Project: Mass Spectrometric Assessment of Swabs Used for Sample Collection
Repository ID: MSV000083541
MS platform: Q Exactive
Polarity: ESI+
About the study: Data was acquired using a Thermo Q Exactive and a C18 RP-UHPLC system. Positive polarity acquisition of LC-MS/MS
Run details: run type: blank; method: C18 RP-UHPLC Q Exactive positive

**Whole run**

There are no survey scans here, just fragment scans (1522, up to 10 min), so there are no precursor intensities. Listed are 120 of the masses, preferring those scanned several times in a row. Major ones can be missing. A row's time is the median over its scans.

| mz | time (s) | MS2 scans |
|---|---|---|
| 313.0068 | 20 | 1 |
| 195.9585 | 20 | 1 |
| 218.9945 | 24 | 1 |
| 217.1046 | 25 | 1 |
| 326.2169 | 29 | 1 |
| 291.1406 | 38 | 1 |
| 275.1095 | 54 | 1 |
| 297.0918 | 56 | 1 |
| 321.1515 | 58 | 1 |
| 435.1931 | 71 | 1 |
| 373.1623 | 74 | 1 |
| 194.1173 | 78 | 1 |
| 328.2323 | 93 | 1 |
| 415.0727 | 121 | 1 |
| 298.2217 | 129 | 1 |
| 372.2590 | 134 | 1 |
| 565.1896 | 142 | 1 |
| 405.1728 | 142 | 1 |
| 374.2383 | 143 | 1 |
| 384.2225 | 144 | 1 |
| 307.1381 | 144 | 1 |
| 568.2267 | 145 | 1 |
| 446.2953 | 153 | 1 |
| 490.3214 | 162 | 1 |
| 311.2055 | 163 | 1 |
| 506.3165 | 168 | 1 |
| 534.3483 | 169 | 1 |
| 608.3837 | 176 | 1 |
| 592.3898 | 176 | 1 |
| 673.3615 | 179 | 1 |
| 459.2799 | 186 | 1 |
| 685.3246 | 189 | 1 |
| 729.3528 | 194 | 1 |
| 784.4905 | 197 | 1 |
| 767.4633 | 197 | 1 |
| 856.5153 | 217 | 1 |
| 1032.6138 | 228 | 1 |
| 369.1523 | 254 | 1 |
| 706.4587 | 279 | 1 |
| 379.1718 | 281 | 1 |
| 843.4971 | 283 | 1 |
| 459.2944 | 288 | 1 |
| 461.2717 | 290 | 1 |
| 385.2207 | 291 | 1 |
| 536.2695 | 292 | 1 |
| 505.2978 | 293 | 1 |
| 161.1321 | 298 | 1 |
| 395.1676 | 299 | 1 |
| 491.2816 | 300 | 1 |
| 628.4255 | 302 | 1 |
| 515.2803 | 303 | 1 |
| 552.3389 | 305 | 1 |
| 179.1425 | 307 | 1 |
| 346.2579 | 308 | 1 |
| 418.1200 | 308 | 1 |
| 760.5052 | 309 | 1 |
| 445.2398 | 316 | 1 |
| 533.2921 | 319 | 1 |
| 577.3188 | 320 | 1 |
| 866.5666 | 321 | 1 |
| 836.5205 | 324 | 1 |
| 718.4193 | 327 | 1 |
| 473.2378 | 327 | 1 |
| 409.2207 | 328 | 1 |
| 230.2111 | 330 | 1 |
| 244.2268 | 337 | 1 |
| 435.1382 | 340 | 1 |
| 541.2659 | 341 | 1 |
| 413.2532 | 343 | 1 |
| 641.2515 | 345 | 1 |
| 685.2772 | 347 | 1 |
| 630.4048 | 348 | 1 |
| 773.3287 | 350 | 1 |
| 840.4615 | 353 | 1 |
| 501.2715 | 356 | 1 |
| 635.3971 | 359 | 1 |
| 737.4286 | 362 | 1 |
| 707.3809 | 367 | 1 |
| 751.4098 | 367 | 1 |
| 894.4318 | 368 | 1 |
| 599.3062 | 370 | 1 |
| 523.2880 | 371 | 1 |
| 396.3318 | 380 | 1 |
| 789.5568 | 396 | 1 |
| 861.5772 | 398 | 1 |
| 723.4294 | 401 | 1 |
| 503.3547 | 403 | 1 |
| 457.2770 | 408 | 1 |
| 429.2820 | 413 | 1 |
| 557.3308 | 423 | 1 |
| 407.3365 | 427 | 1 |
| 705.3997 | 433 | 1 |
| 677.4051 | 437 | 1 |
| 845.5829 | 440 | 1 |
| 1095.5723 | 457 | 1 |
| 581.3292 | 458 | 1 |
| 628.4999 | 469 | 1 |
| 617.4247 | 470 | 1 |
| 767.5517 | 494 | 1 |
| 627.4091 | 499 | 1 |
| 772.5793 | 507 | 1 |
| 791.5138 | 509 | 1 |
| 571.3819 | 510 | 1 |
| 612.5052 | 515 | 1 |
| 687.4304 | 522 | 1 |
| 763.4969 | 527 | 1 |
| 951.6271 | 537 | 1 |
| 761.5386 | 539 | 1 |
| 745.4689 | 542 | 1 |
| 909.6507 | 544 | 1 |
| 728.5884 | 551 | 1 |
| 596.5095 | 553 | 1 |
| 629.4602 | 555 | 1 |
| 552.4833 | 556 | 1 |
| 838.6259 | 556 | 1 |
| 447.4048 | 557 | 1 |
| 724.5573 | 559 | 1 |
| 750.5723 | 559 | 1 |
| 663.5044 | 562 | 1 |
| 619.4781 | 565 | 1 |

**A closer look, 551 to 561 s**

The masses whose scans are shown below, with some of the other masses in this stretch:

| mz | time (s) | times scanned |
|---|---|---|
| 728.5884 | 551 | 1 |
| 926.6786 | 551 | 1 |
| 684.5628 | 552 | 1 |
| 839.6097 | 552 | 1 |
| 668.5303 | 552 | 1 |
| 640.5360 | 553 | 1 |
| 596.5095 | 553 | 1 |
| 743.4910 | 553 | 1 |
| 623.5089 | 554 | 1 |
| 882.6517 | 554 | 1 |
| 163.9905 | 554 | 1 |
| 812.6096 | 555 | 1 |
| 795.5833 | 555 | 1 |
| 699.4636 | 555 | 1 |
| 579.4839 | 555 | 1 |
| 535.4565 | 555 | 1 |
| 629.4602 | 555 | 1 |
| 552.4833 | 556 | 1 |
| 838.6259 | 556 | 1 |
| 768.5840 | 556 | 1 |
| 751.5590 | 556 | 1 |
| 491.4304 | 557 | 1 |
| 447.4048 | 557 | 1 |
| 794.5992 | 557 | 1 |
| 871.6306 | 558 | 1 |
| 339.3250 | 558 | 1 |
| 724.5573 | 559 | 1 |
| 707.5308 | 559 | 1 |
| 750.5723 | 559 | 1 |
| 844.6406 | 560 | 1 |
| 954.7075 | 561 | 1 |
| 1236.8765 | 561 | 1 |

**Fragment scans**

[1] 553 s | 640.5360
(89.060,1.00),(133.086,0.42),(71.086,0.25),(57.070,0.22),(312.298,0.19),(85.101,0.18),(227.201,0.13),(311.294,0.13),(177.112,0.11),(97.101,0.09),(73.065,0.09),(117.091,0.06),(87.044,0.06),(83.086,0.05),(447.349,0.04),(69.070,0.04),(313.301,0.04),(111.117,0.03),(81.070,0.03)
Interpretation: [M+NH4]+ of C34H70O9; a weak lead is CCCCCCCCCCCCCCCCCCOCCOCCOCCOCCOCCOCCOCCOCCO or something close to it. Likely class: Organooxygen compounds.
Fragment ions:
- 57.070 C4H9+
- 69.070 C5H9+
- 71.086 C5H11+
- 73.065 C4H9O+
- 83.086 C6H11+
- 85.101 C6H13+
- 87.044 C4H7O2+
- 97.101 C7H13+
- 117.091 C6H13O2+
- 227.201 C14H27O2+
- 311.294 C20H39O2+

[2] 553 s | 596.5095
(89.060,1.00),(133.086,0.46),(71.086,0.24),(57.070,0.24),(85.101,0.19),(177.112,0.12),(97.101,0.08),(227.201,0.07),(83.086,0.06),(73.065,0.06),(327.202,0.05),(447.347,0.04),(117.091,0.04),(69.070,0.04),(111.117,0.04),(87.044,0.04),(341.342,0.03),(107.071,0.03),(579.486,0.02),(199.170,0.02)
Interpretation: [M+NH4]+ of C32H66O8; a weak lead is CCCCCCCCCCCCCCCCCCOCCOCCOCCOCCOCCOCCOCCO or something close to it. Likely class: Organooxygen compounds.
Fragment ions:
- 57.070 C4H9+
- 71.086 C5H11+
- 73.065 C4H9O+
- 83.086 C6H11+
- 85.101 C6H13+
- 97.101 C7H13+
- 227.201 C14H27O2+
- 327.202 C14H31O8+

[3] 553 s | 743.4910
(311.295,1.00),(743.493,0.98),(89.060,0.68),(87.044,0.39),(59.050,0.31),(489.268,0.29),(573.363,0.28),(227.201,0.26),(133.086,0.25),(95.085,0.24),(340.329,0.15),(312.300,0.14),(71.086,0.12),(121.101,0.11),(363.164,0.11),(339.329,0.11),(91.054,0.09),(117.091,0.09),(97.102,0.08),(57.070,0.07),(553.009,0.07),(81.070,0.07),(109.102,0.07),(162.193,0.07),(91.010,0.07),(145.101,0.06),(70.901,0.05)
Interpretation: Fragments with one fitting formula: 145.101 C11H13+, 121.101 C9H13+, 117.091 C6H13O2+, 109.102 C8H13+, 97.102 C7H13+, 95.085 C7H11+, 91.054 C7H7+, 89.060 C4H9O2+, 87.044 C4H7O2+, 81.070 C6H9+, 71.086 C5H11+, 59.050 C3H7O+, 57.070 C4H9+. Commonly read as 89.060 (polyethylene glycol unit), though other structures fit. Ranked ion formulas (unconfirmed): C40H71O12+, score 0.15. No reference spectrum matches.

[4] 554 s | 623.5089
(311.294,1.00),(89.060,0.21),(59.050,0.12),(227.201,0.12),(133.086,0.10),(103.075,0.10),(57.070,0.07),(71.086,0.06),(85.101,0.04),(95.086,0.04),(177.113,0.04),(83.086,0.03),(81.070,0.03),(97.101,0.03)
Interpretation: Comes out with scan 1, and together they fit one molecule, C34H70O9, as [M+NH4]+ there and [M+H]+ here. [M+H]+ of C34H70O9; a weak lead is CCCCCCCCCCCCCCCCCCOCCOCCOCCOCCOCCOCCOCCOCCO or something close to it. Likely class: Organooxygen compounds.
Candidates for C34H70O9 [M+H]+, with the chance of each:
- CCCCCCCCCCCCCCCCCCOCCOCCOCCOCCOCCOCCOCCOCCO 0.35
- not listed 0.65
Fragment ions:
- 57.070 C4H9+
- 59.050 C3H7O+
- 71.086 C5H11+
- 85.101 C6H13+
- 95.086 C7H11+
- 103.075 C5H11O2+
- 227.201 C14H27O2+
- 311.294 C20H39O2+

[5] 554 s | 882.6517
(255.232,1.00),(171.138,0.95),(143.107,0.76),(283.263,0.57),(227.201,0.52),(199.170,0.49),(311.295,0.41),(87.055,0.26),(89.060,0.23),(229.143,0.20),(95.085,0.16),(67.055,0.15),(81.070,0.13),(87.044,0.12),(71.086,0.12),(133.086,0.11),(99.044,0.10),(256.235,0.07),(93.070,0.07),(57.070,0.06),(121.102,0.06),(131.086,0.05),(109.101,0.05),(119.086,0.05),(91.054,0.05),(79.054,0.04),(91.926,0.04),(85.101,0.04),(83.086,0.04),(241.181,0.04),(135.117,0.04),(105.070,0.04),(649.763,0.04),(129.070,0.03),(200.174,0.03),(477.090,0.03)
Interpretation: Ion formula probably C46H92NO14+. This ion alone may not settle the call.
Fragment ions:
- 57.070 C4H9+
- 67.055 C5H7+
- 71.086 C5H11+
- 79.054 C6H7+
- 81.070 C6H9+
- 85.101 C6H13+
- 87.044 C4H7O2+
- 89.060 C4H9O2+
- 91.054 C7H7+
- 93.070 C7H9+
- 95.085 C7H11+
- 99.044 C5H7O2+
- 109.101 C8H13+
- 119.086 C9H11+
- 121.102 C9H13+
- 143.107 C8H15O2+
- 171.138 C10H19O2+
- 199.170 C12H23O2+
- 227.201 C14H27O2+
- 229.143 C12H21O4+
- 255.232 C16H31O2+
- 283.263 C18H35O2+
- 311.295 C20H39O2+

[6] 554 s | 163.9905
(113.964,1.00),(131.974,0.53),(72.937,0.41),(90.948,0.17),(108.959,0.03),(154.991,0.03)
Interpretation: Reads as inorganic or metal-containing ion.

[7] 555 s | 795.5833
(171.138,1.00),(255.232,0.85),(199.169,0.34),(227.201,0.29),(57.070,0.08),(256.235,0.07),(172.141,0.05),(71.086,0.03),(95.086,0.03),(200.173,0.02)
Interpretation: Ion formula probably C42H83O13+.
Candidates for C42H82O13 [M+H]+, with the chance of each:
- CCCCCCCCCCCCCC(=O)OCCOCCOCCOCCOCCOCCOCCOCCOCCOCCOC(=O)CCCCCCC (in silico) 0.22
- not listed 0.78
Fragment ions:
- 57.070 C4H9+
- 171.138 C10H19O2+
- 199.169 C12H23O2+
- 227.201 C14H27O2+
- 255.232 C16H31O2+

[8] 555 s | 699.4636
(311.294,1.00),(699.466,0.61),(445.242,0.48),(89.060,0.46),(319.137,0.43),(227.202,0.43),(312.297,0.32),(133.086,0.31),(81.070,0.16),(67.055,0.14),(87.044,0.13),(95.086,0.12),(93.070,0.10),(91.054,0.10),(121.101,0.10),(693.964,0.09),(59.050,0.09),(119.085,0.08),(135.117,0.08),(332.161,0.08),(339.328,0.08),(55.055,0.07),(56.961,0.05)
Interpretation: Fragments with one fitting formula: 135.117 C10H15+, 121.101 C9H13+, 119.085 C9H11+, 95.086 C7H11+, 93.070 C7H9+, 91.054 C7H7+, 89.060 C4H9O2+, 87.044 C4H7O2+, 81.070 C6H9+, 67.055 C5H7+, 59.050 C3H7O+. Commonly read as 89.060 (polyethylene glycol unit), though other structures fit. No formula scored well. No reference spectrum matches.

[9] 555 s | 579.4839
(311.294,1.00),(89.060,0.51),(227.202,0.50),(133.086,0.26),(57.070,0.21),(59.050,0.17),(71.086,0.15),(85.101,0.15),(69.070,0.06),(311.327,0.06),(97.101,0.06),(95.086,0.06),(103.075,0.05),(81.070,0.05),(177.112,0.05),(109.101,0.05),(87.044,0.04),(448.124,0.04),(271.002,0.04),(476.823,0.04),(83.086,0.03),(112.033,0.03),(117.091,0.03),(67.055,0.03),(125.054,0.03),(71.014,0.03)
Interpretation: Elutes with scan 2, and the two masses fit one molecule, C32H66O8, as [M+NH4]+ there and [M+H]+ here. Without that clue: Fragments with one fitting formula: 103.075 C5H11O2+, 97.101 C7H13+, 95.086 C7H11+, 89.060 C4H9O2+, 85.101 C6H13+, 71.086 C5H11+, 69.070 C5H9+, 59.050 C3H7O+, 57.070 C4H9+. Commonly read as 89.060 (polyethylene glycol unit), though other structures fit. Ranked ion formulas (unconfirmed): C32H67O8+, score 0.27. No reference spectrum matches.

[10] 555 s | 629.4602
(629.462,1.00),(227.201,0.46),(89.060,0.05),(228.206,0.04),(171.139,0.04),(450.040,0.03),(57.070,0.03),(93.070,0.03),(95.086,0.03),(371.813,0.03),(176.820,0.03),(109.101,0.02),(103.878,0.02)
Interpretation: [M+Na]+ of C33H66O9; a weak lead is CCCCCCCCCCCC(=O)OCCOCCOCCOCCOCCOCCOCCOCCCCCCC or something close to it.
Fragment ions:
- 57.070 C4H9+
- 93.070 C7H9+
- 95.086 C7H11+
- 109.101 C8H13+
- 227.201 C14H27O2+
- 629.462 precursor

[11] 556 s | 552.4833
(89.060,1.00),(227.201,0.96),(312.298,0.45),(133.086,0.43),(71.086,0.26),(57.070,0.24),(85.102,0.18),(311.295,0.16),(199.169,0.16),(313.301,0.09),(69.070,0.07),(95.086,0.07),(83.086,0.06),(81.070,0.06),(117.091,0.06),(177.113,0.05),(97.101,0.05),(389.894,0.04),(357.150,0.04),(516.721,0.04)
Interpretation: [M+NH4]+ of C30H62O7; a weak lead is CCCCCCCCCCCCCCCCCCOCCOCCOCCOCCOCCOCCO or something close to it. Likely class: Organooxygen compounds. A better scan would help confirm this.
Fragment ions:
- 57.070 C4H9+
- 69.070 C5H9+
- 71.086 C5H11+
- 81.070 C6H9+
- 83.086 C6H11+
- 85.102 C6H13+
- 95.086 C7H11+
- 97.101 C7H13+
- 117.091 C6H13O2+
- 199.169 C12H23O2+
- 227.201 C14H27O2+

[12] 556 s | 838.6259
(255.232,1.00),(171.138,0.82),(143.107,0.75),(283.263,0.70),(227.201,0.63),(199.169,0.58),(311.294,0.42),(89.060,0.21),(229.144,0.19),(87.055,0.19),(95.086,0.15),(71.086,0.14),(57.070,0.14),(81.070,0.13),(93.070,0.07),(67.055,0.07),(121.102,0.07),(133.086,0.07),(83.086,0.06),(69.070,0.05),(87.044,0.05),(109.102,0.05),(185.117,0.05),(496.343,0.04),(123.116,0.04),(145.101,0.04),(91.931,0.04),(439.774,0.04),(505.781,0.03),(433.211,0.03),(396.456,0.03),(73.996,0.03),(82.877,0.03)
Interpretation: Fragments with one fitting formula: 171.138 C10H19O2+, 143.107 C8H15O2+, 121.102 C9H13+, 95.086 C7H11+, 93.070 C7H9+, 89.060 C4H9O2+, 87.055 C3H7N2O+, 83.086 C6H11+, 81.070 C6H9+, 71.086 C5H11+, 69.070 C5H9+, 67.055 C5H7+, 57.070 C4H9+. Commonly read as 89.060 (polyethylene glycol unit), though other structures fit. No formula scored well. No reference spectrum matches.

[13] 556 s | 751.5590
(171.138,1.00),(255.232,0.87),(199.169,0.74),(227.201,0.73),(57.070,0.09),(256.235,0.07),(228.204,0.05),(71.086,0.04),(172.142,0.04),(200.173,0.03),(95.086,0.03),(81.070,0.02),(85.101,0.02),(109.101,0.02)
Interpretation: Ion formula probably C40H79O12+.
Candidates for C40H78O12 [M+H]+, with the chance of each:
- CCCCCCCCCCCCCC(=O)OCCOCCOCCOCCOCCOCCOCCOCCOCCOC(=O)CCCCCCC (in silico) 0.23
- not listed 0.77
Fragment ions:
- 57.070 C4H9+
- 71.086 C5H11+
- 171.138 C10H19O2+
- 199.169 C12H23O2+
- 227.201 C14H27O2+
- 255.232 C16H31O2+

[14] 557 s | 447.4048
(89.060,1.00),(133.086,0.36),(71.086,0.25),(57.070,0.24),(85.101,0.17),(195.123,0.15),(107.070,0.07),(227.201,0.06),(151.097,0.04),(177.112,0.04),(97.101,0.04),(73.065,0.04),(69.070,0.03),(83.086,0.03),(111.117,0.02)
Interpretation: [M+H]+ of C26H54O5; a weak lead is 2-[2-[2-(2-octadecoxyethoxy)ethoxy]ethoxy]ethanol, CCCCCCCCCCCCCCCCCCOCCOCCOCCOCCO or something close to it. Likely class: Organooxygen compounds.
Fragment ions:
- 57.070 C4H9+
- 71.086 C5H11+
- 85.101 C6H13+
- 107.070 C4H11O3+
- 151.097 C6H15O4+
- 195.123 C8H19O5+
- 227.201 C14H27O2+

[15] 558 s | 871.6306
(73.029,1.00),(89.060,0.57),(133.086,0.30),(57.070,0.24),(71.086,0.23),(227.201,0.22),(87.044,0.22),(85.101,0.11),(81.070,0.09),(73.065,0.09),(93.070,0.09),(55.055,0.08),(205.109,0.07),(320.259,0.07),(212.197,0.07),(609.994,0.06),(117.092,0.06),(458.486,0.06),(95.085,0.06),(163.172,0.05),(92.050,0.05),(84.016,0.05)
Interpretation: Fragments with one fitting formula: 117.092 C6H13O2+, 95.085 C7H11+, 93.070 C7H9+, 89.060 C4H9O2+, 87.044 C4H7O2+, 85.101 C6H13+, 81.070 C6H9+, 73.065 C4H9O+, 73.029 C3H5O2+, 71.086 C5H11+, 57.070 C4H9+, 55.055 C4H7+. Commonly read as 89.060 (polyethylene glycol unit), though other structures fit. No formula scored well. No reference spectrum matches.

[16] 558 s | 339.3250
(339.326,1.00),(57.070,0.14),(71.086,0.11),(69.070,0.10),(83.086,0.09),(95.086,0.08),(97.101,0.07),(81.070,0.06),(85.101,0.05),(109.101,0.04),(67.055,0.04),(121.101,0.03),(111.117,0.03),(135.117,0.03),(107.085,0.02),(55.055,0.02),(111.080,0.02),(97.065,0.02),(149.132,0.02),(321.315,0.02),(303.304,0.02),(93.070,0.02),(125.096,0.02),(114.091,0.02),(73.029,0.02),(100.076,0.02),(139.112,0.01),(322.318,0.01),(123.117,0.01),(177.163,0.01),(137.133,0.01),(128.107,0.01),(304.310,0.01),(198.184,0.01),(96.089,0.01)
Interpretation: Ion C22H43O2+, likely [M+H-H2O]+ of C22H44O3; structure open. Likely class: Fatty Acyls.
Fragment ions:
- 55.055 C4H7+
- 57.070 C4H9+
- 67.055 C5H7+
- 69.070 C5H9+
- 71.086 C5H11+
- 73.029 C3H5O2+
- 81.070 C6H9+
- 83.086 C6H11+
- 85.101 C6H13+
- 93.070 C7H9+
- 95.086 C7H11+
- 97.065 C6H9O+
- 97.101 C7H13+
- 107.085 C8H11+
- 109.101 C8H13+
- 111.080 C7H11O+
- 111.117 C8H15+
- 121.101 C9H13+
- 123.117 C9H15+
- 125.096 C8H13O+
- 135.117 C10H15+
- 137.133 C10H17+
- 139.112 C9H15O+
- 149.132 C11H17+
- 177.163 C13H21+
- 303.304 C22H39+ (loss of 2 H2O)
- 321.315 C22H41O+ (loss of H2O)
- 339.326 precursor

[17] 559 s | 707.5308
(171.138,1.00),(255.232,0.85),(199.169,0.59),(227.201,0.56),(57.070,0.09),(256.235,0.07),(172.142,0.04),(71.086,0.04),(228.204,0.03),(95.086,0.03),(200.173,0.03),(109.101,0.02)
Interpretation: Ion formula probably C38H75O11+.
Candidates for C38H74O11 [M+H]+, with the chance of each:
- CCCCCCCCCCCCCC(=O)OCCOCCOCCOCCOCCOCCOCCOCCOC(=O)CCCCCCC (in silico) 0.14
- not listed 0.86
Fragment ions:
- 57.070 C4H9+
- 171.138 C10H19O2+
- 199.169 C12H23O2+
- 227.201 C14H27O2+
- 255.232 C16H31O2+

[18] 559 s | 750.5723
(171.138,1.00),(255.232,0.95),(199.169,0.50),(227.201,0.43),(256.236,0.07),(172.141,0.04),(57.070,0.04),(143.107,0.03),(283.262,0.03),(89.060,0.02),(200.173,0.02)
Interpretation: Ion formula probably C40H80NO11+. This ion alone may not settle the call.
Fragment ions:
- 57.070 C4H9+
- 171.138 C10H19O2+
- 199.169 C12H23O2+
- 227.201 C14H27O2+
- 255.232 C16H31O2+

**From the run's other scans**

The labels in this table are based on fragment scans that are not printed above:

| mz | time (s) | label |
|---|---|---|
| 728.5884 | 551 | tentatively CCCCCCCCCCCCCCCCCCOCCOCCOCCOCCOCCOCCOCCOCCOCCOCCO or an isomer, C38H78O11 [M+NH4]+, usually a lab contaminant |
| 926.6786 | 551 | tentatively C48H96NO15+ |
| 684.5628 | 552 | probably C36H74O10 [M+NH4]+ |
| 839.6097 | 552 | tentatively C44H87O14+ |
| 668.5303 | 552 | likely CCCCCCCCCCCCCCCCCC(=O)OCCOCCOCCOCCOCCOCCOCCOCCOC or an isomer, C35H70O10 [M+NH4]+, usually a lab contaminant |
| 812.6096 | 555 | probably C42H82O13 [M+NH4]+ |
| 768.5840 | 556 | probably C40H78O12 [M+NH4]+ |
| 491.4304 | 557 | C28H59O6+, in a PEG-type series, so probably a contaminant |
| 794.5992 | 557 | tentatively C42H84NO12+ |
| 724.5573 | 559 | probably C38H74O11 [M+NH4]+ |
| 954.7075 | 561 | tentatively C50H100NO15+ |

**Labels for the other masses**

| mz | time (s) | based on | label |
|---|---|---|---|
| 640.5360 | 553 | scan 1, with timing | probably [M+NH4]+ of the molecule that gives 623.5089 (tentatively CCCCCCCCCCCCCCCCCCOCCOCCOCCOCCOCCOCCOCCOCCO or an isomer), usually a lab contaminant |
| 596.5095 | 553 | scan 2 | tentatively CCCCCCCCCCCCCCCCCCOCCOCCOCCOCCOCCOCCOCCO or an isomer, C32H66O8 [M+NH4]+, usually a lab contaminant |
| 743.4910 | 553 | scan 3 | no label |
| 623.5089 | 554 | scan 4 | tentatively CCCCCCCCCCCCCCCCCCOCCOCCOCCOCCOCCOCCOCCOCCO or an isomer, C34H70O9 [M+H]+, usually a lab contaminant |
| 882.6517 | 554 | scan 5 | tentatively C46H92NO14+ |
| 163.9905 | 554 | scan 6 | probably an inorganic or metal-containing ion |
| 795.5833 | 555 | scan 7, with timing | probably [M+H]+ of the molecule that gives 812.6096 (C42H82O13) |
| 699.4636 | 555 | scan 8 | no label |
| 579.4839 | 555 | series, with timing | probably [M+H]+ of the molecule that gives 596.5095 (tentatively CCCCCCCCCCCCCCCCCCOCCOCCOCCOCCOCCOCCOCCO or an isomer), usually a lab contaminant |
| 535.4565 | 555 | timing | probably [M+H]+ of the molecule that gives 552.4833 (tentatively CCCCCCCCCCCCCCCCCCOCCOCCOCCOCCOCCOCCO or an isomer), usually a lab contaminant |
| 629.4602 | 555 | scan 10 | tentatively CCCCCCCCCCCC(=O)OCCOCCOCCOCCOCCOCCOCCOCCCCCCC or an isomer, C33H66O9 [M+Na]+, usually a lab contaminant |
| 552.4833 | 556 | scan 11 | tentatively CCCCCCCCCCCCCCCCCCOCCOCCOCCOCCOCCOCCO or an isomer, C30H62O7 [M+NH4]+, usually a lab contaminant |
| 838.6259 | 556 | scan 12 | no label |
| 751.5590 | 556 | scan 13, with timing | probably [M+H]+ of the molecule that gives 768.5840 (C40H78O12) |
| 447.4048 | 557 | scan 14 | tentatively 2-[2-[2-(2-octadecoxyethoxy)ethoxy]ethoxy]ethanol or an isomer, C26H54O5 [M+H]+, usually a lab contaminant |
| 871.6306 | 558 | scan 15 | no label |
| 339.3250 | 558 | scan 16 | probably C22H44O3 [M+H-H2O]+ |
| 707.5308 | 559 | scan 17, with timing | probably [M+H]+ of the molecule that gives 724.5573 (C38H74O11) |
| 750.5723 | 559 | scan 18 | tentatively C40H80NO11+ |
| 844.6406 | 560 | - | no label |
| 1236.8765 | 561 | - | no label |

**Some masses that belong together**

- At 553 s, 2 masses probably come from one molecule, tentatively CCCCCCCCCCCCCCCCCCOCCOCCOCCOCCOCCOCCOCCO or an isomer (C32H66O8), usually a lab contaminant: 596.5095 [M+NH4]+ and 579.4839 [M+H]+.
- At 554 s, 2 masses probably come from one molecule, tentatively CCCCCCCCCCCCCCCCCCOCCOCCOCCOCCOCCOCCOCCOCCO or an isomer (C34H70O9), usually a lab contaminant: 623.5089 [M+H]+ and 640.5360 [M+NH4]+.
- At 555 s, 2 masses probably come from one molecule, C42H82O13: 812.6096 [M+NH4]+ and 795.5833 [M+H]+.
- At 556 s, 2 masses probably come from one molecule, tentatively CCCCCCCCCCCCCCCCCCOCCOCCOCCOCCOCCOCCO or an isomer (C30H62O7), usually a lab contaminant: 552.4833 [M+NH4]+ and 535.4565 [M+H]+.
- At 556 s, 2 masses probably come from one molecule, C40H78O12: 768.5840 [M+NH4]+ and 751.5590 [M+H]+.
- At 559 s, 2 masses probably come from one molecule, C38H74O11: 724.5573 [M+NH4]+ and 707.5308 [M+H]+.